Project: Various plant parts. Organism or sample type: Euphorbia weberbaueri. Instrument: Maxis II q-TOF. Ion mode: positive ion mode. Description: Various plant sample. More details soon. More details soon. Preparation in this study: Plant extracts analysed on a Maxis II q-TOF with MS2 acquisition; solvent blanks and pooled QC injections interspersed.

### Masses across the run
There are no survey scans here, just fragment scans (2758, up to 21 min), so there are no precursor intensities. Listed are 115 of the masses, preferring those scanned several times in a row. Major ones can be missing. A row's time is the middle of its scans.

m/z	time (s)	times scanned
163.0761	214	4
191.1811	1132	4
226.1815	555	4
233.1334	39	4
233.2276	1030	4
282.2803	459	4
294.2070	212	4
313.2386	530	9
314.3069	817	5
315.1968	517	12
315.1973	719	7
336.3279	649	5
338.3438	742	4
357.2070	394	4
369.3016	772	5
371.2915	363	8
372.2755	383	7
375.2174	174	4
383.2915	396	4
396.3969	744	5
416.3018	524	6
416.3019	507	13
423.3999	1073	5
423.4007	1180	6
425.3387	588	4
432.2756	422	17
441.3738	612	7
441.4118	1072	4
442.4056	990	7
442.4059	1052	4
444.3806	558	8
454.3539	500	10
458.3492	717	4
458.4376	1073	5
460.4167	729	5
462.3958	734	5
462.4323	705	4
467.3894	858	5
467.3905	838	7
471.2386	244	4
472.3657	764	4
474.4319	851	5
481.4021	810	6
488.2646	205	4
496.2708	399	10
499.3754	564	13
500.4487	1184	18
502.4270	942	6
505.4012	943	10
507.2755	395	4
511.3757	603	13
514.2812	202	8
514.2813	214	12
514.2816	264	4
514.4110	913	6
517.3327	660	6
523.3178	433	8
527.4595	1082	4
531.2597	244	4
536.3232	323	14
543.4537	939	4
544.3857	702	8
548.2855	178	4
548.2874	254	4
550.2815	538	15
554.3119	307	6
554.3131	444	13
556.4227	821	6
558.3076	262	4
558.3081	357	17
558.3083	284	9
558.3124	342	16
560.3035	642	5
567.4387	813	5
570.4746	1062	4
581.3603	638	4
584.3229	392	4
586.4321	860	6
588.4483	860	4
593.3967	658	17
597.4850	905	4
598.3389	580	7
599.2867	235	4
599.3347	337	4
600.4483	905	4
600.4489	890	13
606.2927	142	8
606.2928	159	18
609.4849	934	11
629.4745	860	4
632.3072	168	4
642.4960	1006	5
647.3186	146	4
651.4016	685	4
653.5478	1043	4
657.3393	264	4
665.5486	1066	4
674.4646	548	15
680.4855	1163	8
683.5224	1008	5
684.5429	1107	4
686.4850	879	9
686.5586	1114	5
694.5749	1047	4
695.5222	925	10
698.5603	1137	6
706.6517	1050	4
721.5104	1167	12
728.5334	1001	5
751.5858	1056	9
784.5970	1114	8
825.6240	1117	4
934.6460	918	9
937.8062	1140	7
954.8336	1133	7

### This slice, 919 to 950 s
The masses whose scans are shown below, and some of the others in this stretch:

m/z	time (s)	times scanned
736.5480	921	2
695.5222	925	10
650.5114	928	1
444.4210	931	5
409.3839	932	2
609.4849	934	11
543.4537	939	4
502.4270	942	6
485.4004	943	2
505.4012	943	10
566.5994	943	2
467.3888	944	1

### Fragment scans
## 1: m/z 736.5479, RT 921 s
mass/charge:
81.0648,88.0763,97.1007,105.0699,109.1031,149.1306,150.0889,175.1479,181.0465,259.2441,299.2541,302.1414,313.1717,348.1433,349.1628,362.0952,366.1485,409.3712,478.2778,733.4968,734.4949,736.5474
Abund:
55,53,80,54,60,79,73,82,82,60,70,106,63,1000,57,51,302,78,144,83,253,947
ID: Small ions: 97.1007 C7H13+, 88.0763 C4H10NO+.

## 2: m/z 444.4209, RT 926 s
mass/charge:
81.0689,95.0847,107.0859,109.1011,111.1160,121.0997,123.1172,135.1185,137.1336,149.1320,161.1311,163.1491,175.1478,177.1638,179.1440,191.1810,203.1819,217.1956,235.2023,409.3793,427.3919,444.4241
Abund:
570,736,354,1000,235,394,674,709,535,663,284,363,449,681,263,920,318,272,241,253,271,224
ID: Composition C30H54NO+; not identified further. Likely class: Prenol lipids.
Peak formulas, by exact mass: 81.0689: C6H9+ | 95.0847: C7H11+ | 107.0859: C8H11+ | 109.1011: C8H13+ | 111.1160: C8H15+ | 121.0997: C9H13+ | 123.1172: C9H15+ | 137.1336: C10H17+ | 149.1320: C11H17+ | 161.1311: C12H17+ | 163.1491: C12H19+ | 175.1478: C13H19+ | 177.1638: C13H21+ | 179.1440: C12H19O+ | 191.1810: C14H23+ | 217.1956: C16H25+ | 409.3793: C30H49+ (H2O + NH3 lost) | 427.3919: C30H51O+ (NH3 lost) | 444.4241: C30H54NO+ (precursor)

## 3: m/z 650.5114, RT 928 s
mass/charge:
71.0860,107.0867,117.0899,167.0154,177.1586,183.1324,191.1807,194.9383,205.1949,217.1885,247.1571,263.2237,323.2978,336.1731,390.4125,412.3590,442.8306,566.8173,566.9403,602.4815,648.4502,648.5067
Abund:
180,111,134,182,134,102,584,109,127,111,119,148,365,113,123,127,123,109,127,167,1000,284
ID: Small ions: 107.0867 C8H11+, 71.0860 C5H11+.

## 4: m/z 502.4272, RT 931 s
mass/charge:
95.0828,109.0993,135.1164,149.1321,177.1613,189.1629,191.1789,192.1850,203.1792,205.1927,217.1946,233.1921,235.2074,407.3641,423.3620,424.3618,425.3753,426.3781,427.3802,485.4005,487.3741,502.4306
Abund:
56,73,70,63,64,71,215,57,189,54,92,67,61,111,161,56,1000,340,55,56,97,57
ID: Ion C32H56NO3+, likely [M+NH4]+ of C32H52O3; structure open. Likely class: Prenol lipids.
Peak formulas, by exact mass: 109.0993: C8H13+ | 135.1164: C10H15+ | 149.1321: C11H17+ | 177.1613: C13H21+ | 189.1629: C14H21+ | 191.1789: C14H23+ | 203.1792: C15H23+ | 205.1927: C15H25+ | 217.1946: C16H25+ | 233.1921: C16H25O+ | 235.2074: C16H27O+ | 407.3641: C30H47+ | 423.3620: C30H47O+ | 425.3753: C30H49O+ (C2H7NO2 lost) | 485.4005: C32H53O3+ (NH3 lost)

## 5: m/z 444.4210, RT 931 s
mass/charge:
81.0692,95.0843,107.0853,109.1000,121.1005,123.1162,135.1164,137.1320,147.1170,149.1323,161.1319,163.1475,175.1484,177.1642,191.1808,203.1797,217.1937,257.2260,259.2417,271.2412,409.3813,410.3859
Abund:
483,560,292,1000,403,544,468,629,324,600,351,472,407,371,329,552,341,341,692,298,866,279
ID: Ion C30H54NO+, likely [M+NH4]+ of C30H50O; structure open.
Possible structures (probability): 2,3-Oxidosqualene, CC(C)=CCCC(C)=CCCC(C)=CCCC=C(C)CCC=C(C)CCC1OC1(C)C as [M+NH4]+ (18%) | C=CC(C)(O)CCC=C(C)CCC=C(C)CCC=C(C)CCC=C(C)CCC=C(C)C as [M+NH4]+ (4%) | 12-hydroxysqualene, CC(C)=CCCC(C)=CCCC(C)=CCC(O)C=C(C)CCC=C(C)CCC=C(C)C as [M+NH4]+ (3%) | CC(C)=CCCC(C)(O)C1CCC2(C)C1CCC1C3(C)CCC(N)C(C)(C)C3CCC12C as [M+H]+ (3%) | none of these (72%)
Peak formulas, by exact mass: 81.0692: C6H9+ | 95.0843: C7H11+ | 107.0853: C8H11+ | 109.1000: C8H13+ | 121.1005: C9H13+ | 123.1162: C9H15+ | 135.1164: C10H15+ | 137.1320: C10H17+ | 147.1170: C11H15+ | 149.1323: C11H17+ | 161.1319: C12H17+ | 163.1475: C12H19+ | 175.1484: C13H19+ | 177.1642: C13H21+ | 191.1808: C14H23+ | 203.1797: C15H23+ | 217.1937: C16H25+ | 257.2260: C19H29+ (C11H25NO lost) | 259.2417: C19H31+ (C11H23NO lost) | 271.2412: C20H31+ (C10H23NO lost) | 409.3813: C30H49+ (H2O + NH3 lost)

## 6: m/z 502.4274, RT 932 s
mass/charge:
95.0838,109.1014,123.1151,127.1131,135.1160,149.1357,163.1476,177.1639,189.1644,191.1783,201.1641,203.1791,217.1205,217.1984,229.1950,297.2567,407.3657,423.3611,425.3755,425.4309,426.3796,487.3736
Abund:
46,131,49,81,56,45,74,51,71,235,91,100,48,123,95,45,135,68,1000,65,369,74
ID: Ion C32H56NO3+, likely [M+NH4]+ of C32H52O3; structure open. Likely class: Prenol lipids.
Peak formulas, by exact mass: 95.0838: C7H11+ | 109.1014: C8H13+ | 123.1151: C9H15+ | 127.1131: C8H15O+ | 135.1160: C10H15+ | 163.1476: C12H19+ | 177.1639: C13H21+ | 189.1644: C14H21+ | 191.1783: C14H23+ | 201.1641: C15H21+ | 203.1791: C15H23+ | 217.1205: C14H17O2+ | 229.1950: C17H25+ | 297.2567: C22H33+ | 407.3657: C30H47+ | 423.3611: C30H47O+ | 425.3755: C30H49O+ (C2H7NO2 lost)

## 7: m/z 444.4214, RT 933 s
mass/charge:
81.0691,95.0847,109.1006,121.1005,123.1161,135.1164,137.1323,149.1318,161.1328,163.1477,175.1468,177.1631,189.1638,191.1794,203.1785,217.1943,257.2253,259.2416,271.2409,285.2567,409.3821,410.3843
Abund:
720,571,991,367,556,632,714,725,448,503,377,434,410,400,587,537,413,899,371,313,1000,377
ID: Ion C30H54NO+, likely [M+NH4]+ of C30H50O; structure open.
Possible structures (probability): 2,3-Oxidosqualene, CC(C)=CCCC(C)=CCCC(C)=CCCC=C(C)CCC=C(C)CCC1OC1(C)C as [M+NH4]+ (18%) | C=CC(C)(O)CCC=C(C)CCC=C(C)CCC=C(C)CCC=C(C)CCC=C(C)C as [M+NH4]+ (4%) | 12-hydroxysqualene, CC(C)=CCCC(C)=CCCC(C)=CCC(O)C=C(C)CCC=C(C)CCC=C(C)C as [M+NH4]+ (3%) | CC(C)=CCCC(C)(O)C1CCC2(C)C1CCC1C3(C)CCC(N)C(C)(C)C3CCC12C as [M+H]+ (3%) | none of these (72%)
Peak formulas, by exact mass: 81.0691: C6H9+ | 95.0847: C7H11+ | 109.1006: C8H13+ | 121.1005: C9H13+ | 123.1161: C9H15+ | 135.1164: C10H15+ | 137.1323: C10H17+ | 149.1318: C11H17+ | 161.1328: C12H17+ | 163.1477: C12H19+ | 175.1468: C13H19+ | 177.1631: C13H21+ | 189.1638: C14H21+ | 191.1794: C14H23+ | 203.1785: C15H23+ | 217.1943: C16H25+ | 257.2253: C19H29+ (C11H25NO lost) | 259.2416: C19H31+ (C11H23NO lost) | 271.2409: C20H31+ (C10H23NO lost) | 285.2567: C21H33+ (C9H21NO lost) | 409.3821: C30H49+ (H2O + NH3 lost)

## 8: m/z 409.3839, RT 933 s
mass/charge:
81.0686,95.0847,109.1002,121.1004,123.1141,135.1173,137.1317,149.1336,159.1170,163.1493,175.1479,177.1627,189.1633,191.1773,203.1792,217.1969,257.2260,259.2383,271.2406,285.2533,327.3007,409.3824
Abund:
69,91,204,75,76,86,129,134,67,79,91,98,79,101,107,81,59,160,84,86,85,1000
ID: Composition C30H49+; not identified further.
Peak formulas, by exact mass: 81.0686: C6H9+ | 95.0847: C7H11+ | 109.1002: C8H13+ | 121.1004: C9H13+ | 135.1173: C10H15+ | 137.1317: C10H17+ | 149.1336: C11H17+ | 159.1170: C12H15+ | 163.1493: C12H19+ | 175.1479: C13H19+ | 177.1627: C13H21+ | 189.1633: C14H21+ | 191.1773: C14H23+ | 203.1792: C15H23+ | 217.1969: C16H25+ (C14H24 lost) | 257.2260: C19H29+ (C11H20 lost) | 271.2406: C20H31+ (C10H18 lost) | 327.3007: C24H39+ (C6H10 lost) | 409.3824: C30H49+ (precursor)

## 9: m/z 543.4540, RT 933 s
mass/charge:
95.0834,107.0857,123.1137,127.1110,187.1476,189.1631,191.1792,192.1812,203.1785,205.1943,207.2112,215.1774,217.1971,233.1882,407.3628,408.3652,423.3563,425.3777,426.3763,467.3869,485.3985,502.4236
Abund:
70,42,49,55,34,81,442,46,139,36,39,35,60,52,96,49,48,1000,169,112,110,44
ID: Ranked ion formulas (unconfirmed): C34H59N2O3+ 0.11.

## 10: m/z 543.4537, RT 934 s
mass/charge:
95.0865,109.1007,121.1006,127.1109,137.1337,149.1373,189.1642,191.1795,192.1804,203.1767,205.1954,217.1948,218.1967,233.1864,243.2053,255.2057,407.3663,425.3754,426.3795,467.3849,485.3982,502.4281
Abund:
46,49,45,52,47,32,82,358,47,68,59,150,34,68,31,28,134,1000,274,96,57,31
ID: Ranked ion formulas (unconfirmed): C34H59N2O3+ 0.19.

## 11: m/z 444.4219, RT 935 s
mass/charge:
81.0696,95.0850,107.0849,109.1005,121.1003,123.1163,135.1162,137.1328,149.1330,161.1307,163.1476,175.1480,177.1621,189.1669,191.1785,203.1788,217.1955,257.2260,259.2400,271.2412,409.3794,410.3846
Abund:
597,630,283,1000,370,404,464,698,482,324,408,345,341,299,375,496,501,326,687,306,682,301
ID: Ion C30H54NO+, likely [M+NH4]+ of C30H50O; structure open.
Possible structures (probability): 2,3-Oxidosqualene, CC(C)=CCCC(C)=CCCC(C)=CCCC=C(C)CCC=C(C)CCC1OC1(C)C as [M+NH4]+ (18%) | C=CC(C)(O)CCC=C(C)CCC=C(C)CCC=C(C)CCC=C(C)CCC=C(C)C as [M+NH4]+ (4%) | 12-hydroxysqualene, CC(C)=CCCC(C)=CCCC(C)=CCC(O)C=C(C)CCC=C(C)CCC=C(C)C as [M+NH4]+ (3%) | CC(C)=CCCC(C)(O)C1CCC2(C)C1CCC1C3(C)CCC(N)C(C)(C)C3CCC12C as [M+H]+ (3%) | none of these (72%)
Peak formulas, by exact mass: 81.0696: C6H9+ | 95.0850: C7H11+ | 107.0849: C8H11+ | 109.1005: C8H13+ | 121.1003: C9H13+ | 123.1163: C9H15+ | 135.1162: C10H15+ | 137.1328: C10H17+ | 149.1330: C11H17+ | 161.1307: C12H17+ | 163.1476: C12H19+ | 175.1480: C13H19+ | 177.1621: C13H21+ | 191.1785: C14H23+ | 203.1788: C15H23+ | 217.1955: C16H25+ | 257.2260: C19H29+ (C11H25NO lost) | 259.2400: C19H31+ (C11H23NO lost) | 271.2412: C20H31+ (C10H23NO lost) | 409.3794: C30H49+ (H2O + NH3 lost)

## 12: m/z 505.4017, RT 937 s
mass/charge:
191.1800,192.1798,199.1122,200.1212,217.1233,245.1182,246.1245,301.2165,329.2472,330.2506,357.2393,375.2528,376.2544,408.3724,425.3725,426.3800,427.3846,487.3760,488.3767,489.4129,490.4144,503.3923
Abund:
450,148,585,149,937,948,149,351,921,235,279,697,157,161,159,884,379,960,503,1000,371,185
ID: Best ion formula, uncertain: C30H53N2O4+. Another ion of the same compound would help confirm this.
Peak formulas, by exact mass: 191.1800: C14H23+ | 199.1122: C14H15O+ | 217.1233: C14H17O2+ | 245.1182: C15H17O3+ | 301.2165: C20H29O2+ | 329.2472: C22H33O2+ (C8H20N2O2 lost) | 375.2528: C23H35O4+ (C7H18N2 lost) | 488.3767: C30H50NO4+ (NH3 lost)

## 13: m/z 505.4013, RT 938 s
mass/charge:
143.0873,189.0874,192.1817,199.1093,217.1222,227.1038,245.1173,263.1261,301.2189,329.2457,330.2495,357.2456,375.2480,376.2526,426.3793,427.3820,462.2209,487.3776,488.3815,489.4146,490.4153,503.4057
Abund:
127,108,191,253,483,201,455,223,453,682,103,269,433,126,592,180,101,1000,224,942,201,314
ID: Best ion formula, uncertain: C30H53N2O4+. Another ion of the same compound would help confirm this.
Peak formulas, by exact mass: 189.0874: C7H13N2O4+ | 217.1222: C14H17O2+ | 245.1173: C15H17O3+ | 263.1261: C15H19O4+ | 301.2189: C20H29O2+ | 375.2480: C23H35O4+ (C7H18N2 lost)

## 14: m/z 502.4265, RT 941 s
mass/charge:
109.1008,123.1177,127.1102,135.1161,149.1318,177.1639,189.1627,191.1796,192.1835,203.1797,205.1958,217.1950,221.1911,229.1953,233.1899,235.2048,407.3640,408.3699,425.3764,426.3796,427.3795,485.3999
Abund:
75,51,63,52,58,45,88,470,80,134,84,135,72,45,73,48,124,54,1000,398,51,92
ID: Ion C32H56NO3+, likely [M+NH4]+ of C32H52O3; structure open.
Peak formulas, by exact mass: 109.1008: C8H13+ | 123.1177: C9H15+ | 127.1102: C8H15O+ | 135.1161: C10H15+ | 149.1318: C11H17+ | 177.1639: C13H21+ | 189.1627: C14H21+ | 191.1796: C14H23+ | 203.1797: C15H23+ | 205.1958: C15H25+ | 217.1950: C16H25+ | 221.1911: C15H25O+ | 229.1953: C17H25+ | 233.1899: C16H25O+ | 235.2048: C16H27O+ | 407.3640: C30H47+ | 425.3764: C30H49O+ (C2H7NO2 lost) | 485.3999: C32H53O3+ (NH3 lost)

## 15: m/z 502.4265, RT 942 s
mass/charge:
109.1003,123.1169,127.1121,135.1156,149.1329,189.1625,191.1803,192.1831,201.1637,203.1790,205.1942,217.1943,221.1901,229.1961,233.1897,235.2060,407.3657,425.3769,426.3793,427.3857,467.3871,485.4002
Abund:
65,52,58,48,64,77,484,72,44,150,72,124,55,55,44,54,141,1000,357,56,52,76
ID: Ion C32H56NO3+, likely [M+NH4]+ of C32H52O3; structure open. Likely class: Prenol lipids.
Peak formulas, by exact mass: 109.1003: C8H13+ | 123.1169: C9H15+ | 127.1121: C8H15O+ | 135.1156: C10H15+ | 149.1329: C11H17+ | 189.1625: C14H21+ | 191.1803: C14H23+ | 201.1637: C15H21+ | 203.1790: C15H23+ | 205.1942: C15H25+ | 217.1943: C16H25+ | 221.1901: C15H25O+ | 229.1961: C17H25+ | 233.1897: C16H25O+ | 235.2060: C16H27O+ | 407.3657: C30H47+ | 425.3769: C30H49O+ (C2H7NO2 lost) | 467.3871: C32H51O2+ (H2O + NH3 lost) | 485.4002: C32H53O3+ (NH3 lost)

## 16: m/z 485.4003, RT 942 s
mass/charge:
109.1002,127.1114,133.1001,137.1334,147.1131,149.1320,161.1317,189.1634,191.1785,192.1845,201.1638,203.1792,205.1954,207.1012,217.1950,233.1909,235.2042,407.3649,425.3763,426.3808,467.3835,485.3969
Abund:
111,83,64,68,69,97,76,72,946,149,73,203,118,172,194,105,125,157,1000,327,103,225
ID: Elutes with scan 4, and together they fit one molecule, C32H52O3, as [M+NH4]+ there and [M+H]+ here. The ion is then C32H53O3+.
Peak formulas, by exact mass: 109.1002: C8H13+ | 127.1114: C8H15O+ | 133.1001: C10H13+ | 137.1334: C10H17+ | 149.1320: C11H17+ | 161.1317: C12H17+ | 189.1634: C14H21+ | 191.1785: C14H23+ | 201.1638: C15H21+ | 203.1792: C15H23+ | 205.1954: C15H25+ | 207.1012: C12H15O3+ | 217.1950: C16H25+ | 233.1909: C16H25O+ | 235.2042: C16H27O+ | 407.3649: C30H47+ (C2H6O3 lost) | 425.3763: C30H49O+ (C2H4O2 lost) | 467.3835: C32H51O2+ (H2O lost) | 485.3969: C32H53O3+ (precursor)

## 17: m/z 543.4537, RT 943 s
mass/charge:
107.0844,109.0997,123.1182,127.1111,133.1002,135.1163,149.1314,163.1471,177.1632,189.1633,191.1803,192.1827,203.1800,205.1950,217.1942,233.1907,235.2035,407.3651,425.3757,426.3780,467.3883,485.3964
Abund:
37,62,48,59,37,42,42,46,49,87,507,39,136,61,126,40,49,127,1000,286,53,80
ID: Composition C34H59N2O3+; not identified further. Another ion of the same compound would help confirm this.
Peak formulas, by exact mass: 109.0997: C8H13+ | 123.1182: C9H15+ | 127.1111: C8H15O+ | 135.1163: C10H15+ | 149.1314: C11H17+ | 163.1471: C12H19+ | 177.1632: C13H21+ | 189.1633: C14H21+ | 191.1803: C14H23+ | 203.1800: C15H23+ | 205.1950: C15H25+ | 217.1942: C16H25+ | 233.1907: C16H25O+ | 467.3883: C32H51O2+ (C2H8N2O lost) | 485.3964: C32H53O3+ (C2H6N2 lost)

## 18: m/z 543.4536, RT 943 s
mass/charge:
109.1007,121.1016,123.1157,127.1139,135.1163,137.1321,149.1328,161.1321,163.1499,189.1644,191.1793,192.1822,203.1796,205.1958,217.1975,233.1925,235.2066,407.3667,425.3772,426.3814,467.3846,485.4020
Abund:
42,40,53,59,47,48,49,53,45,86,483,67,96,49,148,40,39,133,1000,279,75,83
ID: Composition C34H59N2O3+; not identified further. Another ion of the same compound would help confirm this.
Peak formulas, by exact mass: 109.1007: C8H13+ | 121.1016: C9H13+ | 123.1157: C9H15+ | 135.1163: C10H15+ | 137.1321: C10H17+ | 149.1328: C11H17+ | 161.1321: C12H17+ | 189.1644: C14H21+ | 191.1793: C14H23+ | 203.1796: C15H23+ | 205.1958: C15H25+ | 467.3846: C32H51O2+ (C2H8N2O lost) | 485.4020: C32H53O3+ (C2H6N2 lost)

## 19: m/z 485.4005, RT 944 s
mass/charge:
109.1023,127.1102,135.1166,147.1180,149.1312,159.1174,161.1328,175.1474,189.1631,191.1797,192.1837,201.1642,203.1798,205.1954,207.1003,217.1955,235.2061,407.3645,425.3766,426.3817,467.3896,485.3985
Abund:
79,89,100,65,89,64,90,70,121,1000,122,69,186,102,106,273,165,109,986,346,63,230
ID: This mass peaks at the same time as that of scan 4, and together they fit one molecule, C32H52O3, as [M+NH4]+ there and [M+H]+ here. The ion is then C32H53O3+.
Peak formulas, by exact mass: 109.1023: C8H13+ | 127.1102: C8H15O+ | 135.1166: C10H15+ | 147.1180: C11H15+ | 149.1312: C11H17+ | 159.1174: C12H15+ | 161.1328: C12H17+ | 175.1474: C13H19+ | 189.1631: C14H21+ | 191.1797: C14H23+ | 201.1642: C15H21+ | 203.1798: C15H23+ | 205.1954: C15H25+ | 207.1003: C12H15O3+ | 217.1955: C16H25+ | 235.2061: C16H27O+ | 407.3645: C30H47+ (C2H6O3 lost) | 425.3766: C30H49O+ (C2H4O2 lost) | 467.3896: C32H51O2+ (H2O lost) | 485.3985: C32H53O3+ (precursor)

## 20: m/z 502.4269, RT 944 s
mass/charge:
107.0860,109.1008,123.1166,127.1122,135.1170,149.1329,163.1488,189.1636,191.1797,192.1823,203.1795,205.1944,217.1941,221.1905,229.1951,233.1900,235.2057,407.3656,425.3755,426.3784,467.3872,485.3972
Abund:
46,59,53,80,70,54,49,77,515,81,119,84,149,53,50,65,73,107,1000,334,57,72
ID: Ion C32H56NO3+, likely [M+NH4]+ of C32H52O3; structure open. Likely class: Prenol lipids.
Peak formulas, by exact mass: 107.0860: C8H11+ | 109.1008: C8H13+ | 123.1166: C9H15+ | 127.1122: C8H15O+ | 135.1170: C10H15+ | 149.1329: C11H17+ | 163.1488: C12H19+ | 189.1636: C14H21+ | 191.1797: C14H23+ | 203.1795: C15H23+ | 205.1944: C15H25+ | 217.1941: C16H25+ | 221.1905: C15H25O+ | 229.1951: C17H25+ | 233.1900: C16H25O+ | 235.2057: C16H27O+ | 407.3656: C30H47+ | 425.3755: C30H49O+ (C2H7NO2 lost) | 467.3872: C32H51O2+ (H2O + NH3 lost) | 485.3972: C32H53O3+ (NH3 lost)

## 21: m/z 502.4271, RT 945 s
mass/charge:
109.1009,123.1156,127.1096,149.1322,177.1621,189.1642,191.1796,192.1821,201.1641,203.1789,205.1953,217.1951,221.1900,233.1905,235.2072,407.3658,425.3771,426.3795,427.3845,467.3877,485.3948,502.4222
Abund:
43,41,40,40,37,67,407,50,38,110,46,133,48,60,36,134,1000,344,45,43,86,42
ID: Ion C32H56NO3+, likely [M+NH4]+ of C32H52O3; structure open. Likely class: Prenol lipids.
Peak formulas, by exact mass: 109.1009: C8H13+ | 123.1156: C9H15+ | 127.1096: C8H15O+ | 149.1322: C11H17+ | 189.1642: C14H21+ | 191.1796: C14H23+ | 203.1789: C15H23+ | 205.1953: C15H25+ | 217.1951: C16H25+ | 221.1900: C15H25O+ | 233.1905: C16H25O+ | 407.3658: C30H47+ | 425.3771: C30H49O+ (C2H7NO2 lost) | 467.3877: C32H51O2+ (H2O + NH3 lost) | 485.3948: C32H53O3+ (NH3 lost) | 502.4222: C32H56NO3+ (precursor)

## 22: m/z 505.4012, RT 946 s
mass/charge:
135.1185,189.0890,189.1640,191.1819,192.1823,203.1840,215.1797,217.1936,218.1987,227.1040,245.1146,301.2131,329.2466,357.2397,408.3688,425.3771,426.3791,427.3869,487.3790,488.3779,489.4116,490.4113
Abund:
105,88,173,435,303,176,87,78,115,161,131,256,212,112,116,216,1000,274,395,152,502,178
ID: Neutral losses: NH3 to 488.3779. Small ions: 135.1185 C10H15+.

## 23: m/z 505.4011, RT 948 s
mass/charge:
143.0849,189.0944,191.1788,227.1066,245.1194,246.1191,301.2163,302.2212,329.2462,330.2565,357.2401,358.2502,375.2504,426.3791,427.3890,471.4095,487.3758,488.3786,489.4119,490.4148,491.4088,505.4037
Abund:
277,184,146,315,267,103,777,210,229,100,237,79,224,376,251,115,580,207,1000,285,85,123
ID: Neutral losses: H2S to 471.4095.

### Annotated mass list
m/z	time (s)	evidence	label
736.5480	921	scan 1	no label
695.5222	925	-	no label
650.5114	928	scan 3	no label
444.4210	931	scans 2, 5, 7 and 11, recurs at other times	probably C30H50O [M+NH4]+ (perhaps background, or a peak's tail)
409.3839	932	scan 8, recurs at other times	C30H49+ (perhaps background, or a peak's tail)
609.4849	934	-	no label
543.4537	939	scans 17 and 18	probably C34H59N2O3+
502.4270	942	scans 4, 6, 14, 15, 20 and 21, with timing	probably [M+NH4]+ of the molecule that gives 485.4004 (C32H52O3)
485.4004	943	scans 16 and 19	probably C32H52O3 [M+H]+
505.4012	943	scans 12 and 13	tentatively C30H53N2O4+
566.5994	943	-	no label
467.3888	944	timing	probably [M+H-H2O]+ of the molecule that gives 485.4004 (C32H52O3)

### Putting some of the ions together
- At 943 s, 3 masses probably come from one molecule, C32H52O3: 485.4004 [M+H]+, 502.4270 [M+NH4]+ and 467.3888 [M+H-H2O]+.